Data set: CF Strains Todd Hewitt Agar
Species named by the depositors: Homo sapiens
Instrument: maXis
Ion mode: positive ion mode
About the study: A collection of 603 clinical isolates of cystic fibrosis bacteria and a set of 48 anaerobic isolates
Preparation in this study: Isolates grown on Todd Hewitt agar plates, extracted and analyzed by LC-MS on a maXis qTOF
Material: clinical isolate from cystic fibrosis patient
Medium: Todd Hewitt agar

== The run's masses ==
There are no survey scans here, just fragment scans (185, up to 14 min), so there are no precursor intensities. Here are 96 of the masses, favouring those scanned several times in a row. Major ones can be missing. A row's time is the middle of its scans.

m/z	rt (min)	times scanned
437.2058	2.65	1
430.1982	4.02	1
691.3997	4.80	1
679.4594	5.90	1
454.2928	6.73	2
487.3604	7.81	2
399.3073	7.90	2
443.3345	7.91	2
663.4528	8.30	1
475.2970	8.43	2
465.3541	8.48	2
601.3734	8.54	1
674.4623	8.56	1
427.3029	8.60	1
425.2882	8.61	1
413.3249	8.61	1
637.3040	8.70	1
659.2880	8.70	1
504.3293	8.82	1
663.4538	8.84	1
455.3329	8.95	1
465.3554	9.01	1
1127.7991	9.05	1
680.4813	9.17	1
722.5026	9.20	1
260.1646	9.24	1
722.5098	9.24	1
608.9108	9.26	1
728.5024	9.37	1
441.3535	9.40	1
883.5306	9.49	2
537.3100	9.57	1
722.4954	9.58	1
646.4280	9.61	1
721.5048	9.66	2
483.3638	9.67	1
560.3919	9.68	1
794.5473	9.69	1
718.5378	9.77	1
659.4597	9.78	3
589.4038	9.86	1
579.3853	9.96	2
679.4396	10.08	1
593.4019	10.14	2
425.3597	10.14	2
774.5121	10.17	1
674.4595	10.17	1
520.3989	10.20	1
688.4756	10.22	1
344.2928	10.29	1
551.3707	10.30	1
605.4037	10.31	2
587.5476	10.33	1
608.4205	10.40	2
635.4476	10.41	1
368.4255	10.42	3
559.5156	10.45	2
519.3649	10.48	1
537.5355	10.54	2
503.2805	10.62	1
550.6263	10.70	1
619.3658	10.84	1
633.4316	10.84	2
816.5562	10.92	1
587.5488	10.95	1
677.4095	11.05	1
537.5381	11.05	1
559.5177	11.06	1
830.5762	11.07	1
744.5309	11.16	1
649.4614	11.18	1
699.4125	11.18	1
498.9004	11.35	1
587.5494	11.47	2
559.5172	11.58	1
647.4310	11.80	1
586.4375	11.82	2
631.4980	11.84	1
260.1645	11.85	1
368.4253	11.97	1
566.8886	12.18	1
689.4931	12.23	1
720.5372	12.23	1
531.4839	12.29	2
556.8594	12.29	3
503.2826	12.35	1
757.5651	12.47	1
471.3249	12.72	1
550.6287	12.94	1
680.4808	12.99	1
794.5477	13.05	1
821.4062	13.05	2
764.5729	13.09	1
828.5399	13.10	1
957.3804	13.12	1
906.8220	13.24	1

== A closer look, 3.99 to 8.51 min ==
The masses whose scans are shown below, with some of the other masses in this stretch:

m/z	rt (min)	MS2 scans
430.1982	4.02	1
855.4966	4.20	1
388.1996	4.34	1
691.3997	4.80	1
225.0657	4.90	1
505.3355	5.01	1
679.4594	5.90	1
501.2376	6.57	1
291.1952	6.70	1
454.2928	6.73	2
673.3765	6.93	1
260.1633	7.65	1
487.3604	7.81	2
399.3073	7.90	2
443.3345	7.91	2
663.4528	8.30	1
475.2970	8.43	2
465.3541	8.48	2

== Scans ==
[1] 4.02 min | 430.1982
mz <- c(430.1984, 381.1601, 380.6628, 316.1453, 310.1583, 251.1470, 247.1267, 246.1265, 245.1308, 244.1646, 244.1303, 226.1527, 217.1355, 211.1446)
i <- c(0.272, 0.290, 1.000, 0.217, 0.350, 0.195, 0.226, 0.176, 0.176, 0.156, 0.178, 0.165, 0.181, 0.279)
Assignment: No annotation.

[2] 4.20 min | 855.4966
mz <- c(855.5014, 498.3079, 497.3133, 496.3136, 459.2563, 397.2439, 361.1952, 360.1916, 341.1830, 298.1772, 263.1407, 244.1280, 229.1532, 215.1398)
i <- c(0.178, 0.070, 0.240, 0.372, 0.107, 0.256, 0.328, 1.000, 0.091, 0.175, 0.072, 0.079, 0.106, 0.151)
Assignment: Ion formula probably C43H67N8O10+.
Ranked candidates for C43H66N8O10 [M+H]+: CC(C)C(NC(=O)C(NC(=O)C1CCCN1C(=O)C(N)C(C)O)C(C)C)C(=O)NC(C(=O)N1CCCC1C(=O)N1CCCC1C(=O)NC(Cc1ccccc1)C(=O)O)C(C)C, p=0.22; something else, p=0.78
Peak formulas, by exact mass: m/z 855.5014 C43H67N8O10+ precursor; m/z 229.1532 C11H21N2O3+; m/z 215.1398 C10H19N2O3+

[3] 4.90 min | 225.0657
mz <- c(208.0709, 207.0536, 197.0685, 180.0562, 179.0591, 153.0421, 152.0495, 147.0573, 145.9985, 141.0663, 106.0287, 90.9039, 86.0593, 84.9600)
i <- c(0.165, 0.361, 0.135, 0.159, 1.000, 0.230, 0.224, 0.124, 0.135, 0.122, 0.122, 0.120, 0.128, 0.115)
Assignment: [M+H]+ of C13H8N2O2; probably phenazine-1-carboxylic acid, O=C(O)c1cccc2nc3ccccc3nc12 or a near isomer.

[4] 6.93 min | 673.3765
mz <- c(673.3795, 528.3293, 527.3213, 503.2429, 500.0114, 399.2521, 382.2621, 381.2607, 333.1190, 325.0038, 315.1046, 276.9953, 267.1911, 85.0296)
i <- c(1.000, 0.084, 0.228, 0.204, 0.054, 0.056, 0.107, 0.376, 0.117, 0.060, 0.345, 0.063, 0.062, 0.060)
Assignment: Ion formula probably C32H58NaO13+.
Ranked candidates for C32H58O13 [M+Na]+: Rha-Rha-C10-C10, CCCCCCCC(CC(=O)O)OC(=O)CC(CCCCCCC)OC1OC(C)C(O)C(O)C1OC1OC(C)C(O)C(O)C1O, p=0.39; CCCCCCCC(CC(=O)O)OC(=O)CC(CCCCCCC)OC1OC(C)C(O)C(OC2OC(C)C(O)C(O)C2O)C1O, p=0.09; CCCCCC(C)C(CC(=O)O)OC(=O)CC(OC1OC(C)C(O)C(O)C1OC1OC(C)C(O)C(O)C1O)C(C)CCCCC, p=0.09; CC1OC(OC2C(OCCCCCCCCCC(=O)OCCCCCCCCCC(=O)O)OC(C)C(O)C2O)C(O)C(O)C1O, p=0.03; something else, p=0.40
Peak formulas, by exact mass: m/z 673.3795 C32H58NaO13+ precursor; m/z 333.1190 C14H21O9+; m/z 267.1911 C14H28NaO3+

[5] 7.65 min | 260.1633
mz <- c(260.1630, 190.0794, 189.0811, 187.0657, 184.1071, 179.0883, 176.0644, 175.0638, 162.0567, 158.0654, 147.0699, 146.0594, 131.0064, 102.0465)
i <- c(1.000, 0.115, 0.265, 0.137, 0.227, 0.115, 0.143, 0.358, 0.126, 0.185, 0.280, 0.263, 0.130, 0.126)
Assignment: Ion formula probably C16H22NO2+.

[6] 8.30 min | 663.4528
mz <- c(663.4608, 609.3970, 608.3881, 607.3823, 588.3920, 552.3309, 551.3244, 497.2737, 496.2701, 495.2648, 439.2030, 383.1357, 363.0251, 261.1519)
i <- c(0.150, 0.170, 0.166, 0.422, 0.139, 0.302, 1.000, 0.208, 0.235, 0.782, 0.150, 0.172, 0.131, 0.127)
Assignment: [M+H]+ of C42H63O4P; a weak lead is Tris(2,4-di-tert-butylphenyl)phosphate, CC(C)(C)c1ccc(OP(=O)(Oc2ccc(C(C)(C)C)cc2C(C)(C)C)Oc2ccc(C(C)(C)C)cc2C(C)(C)C)c(C(C)(C)C)c1 or something close to it.

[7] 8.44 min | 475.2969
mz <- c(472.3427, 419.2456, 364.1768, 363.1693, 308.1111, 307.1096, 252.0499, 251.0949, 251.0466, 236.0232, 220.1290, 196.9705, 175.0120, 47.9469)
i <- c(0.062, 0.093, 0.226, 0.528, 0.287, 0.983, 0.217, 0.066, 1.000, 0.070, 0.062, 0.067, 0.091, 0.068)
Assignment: Ion C28H44O4P+, likely [M+H]+ of C28H43O4P; structure open. This scan alone may not settle the call.
Ranked candidates for C28H43O4P [M+H]+: CC(C)(C)CC(C)(C)c1ccc(OP(=O)(O)Oc2ccc(C(C)(C)CC(C)(C)C)cc2)cc1, p=0.24; bis(4-octylphenyl) hydrogen phosphate, CCCCCCCCc1ccc(OP(=O)(O)Oc2ccc(CCCCCCCC)cc2)cc1, p=0.03; bis(2,4-ditert-butylphenyl) hydrogen phosphate, CC(C)(C)c1ccc(OP(=O)(O)Oc2ccc(C(C)(C)C)cc2C(C)(C)C)c(C(C)(C)C)c1, p=0.03; something else, p=0.70
Peak formulas, by exact mass: m/z 363.1693 C20H28O4P+; m/z 307.1096 C16H20O4P+

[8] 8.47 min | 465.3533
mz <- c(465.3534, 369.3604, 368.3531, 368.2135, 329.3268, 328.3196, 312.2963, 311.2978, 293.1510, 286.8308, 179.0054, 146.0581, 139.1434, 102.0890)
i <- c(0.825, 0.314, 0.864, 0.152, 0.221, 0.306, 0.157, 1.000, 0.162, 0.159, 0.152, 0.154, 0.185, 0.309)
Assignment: Not annotated.

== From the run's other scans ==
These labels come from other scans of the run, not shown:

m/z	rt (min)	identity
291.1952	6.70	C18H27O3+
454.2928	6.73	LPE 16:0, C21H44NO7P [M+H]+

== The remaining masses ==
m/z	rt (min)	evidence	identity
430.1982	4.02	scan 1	unassigned
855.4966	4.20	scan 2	tentatively C43H67N8O10+
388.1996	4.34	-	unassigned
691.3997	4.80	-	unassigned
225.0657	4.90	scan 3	likely phenazine-1-carboxylic acid or an isomer, C13H8N2O2 [M+H]+
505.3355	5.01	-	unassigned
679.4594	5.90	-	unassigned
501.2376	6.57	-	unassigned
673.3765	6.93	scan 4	tentatively C32H58NaO13+
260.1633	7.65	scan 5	tentatively C16H22NO2+
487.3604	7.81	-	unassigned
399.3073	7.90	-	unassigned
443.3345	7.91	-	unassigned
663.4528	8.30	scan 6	tentatively Tris(2,4-di-tert-butylphenyl)phosphate or an isomer, C42H63O4P [M+H]+, usually a lab contaminant
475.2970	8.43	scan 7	probably C28H43O4P [M+H]+
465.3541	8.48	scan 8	unassigned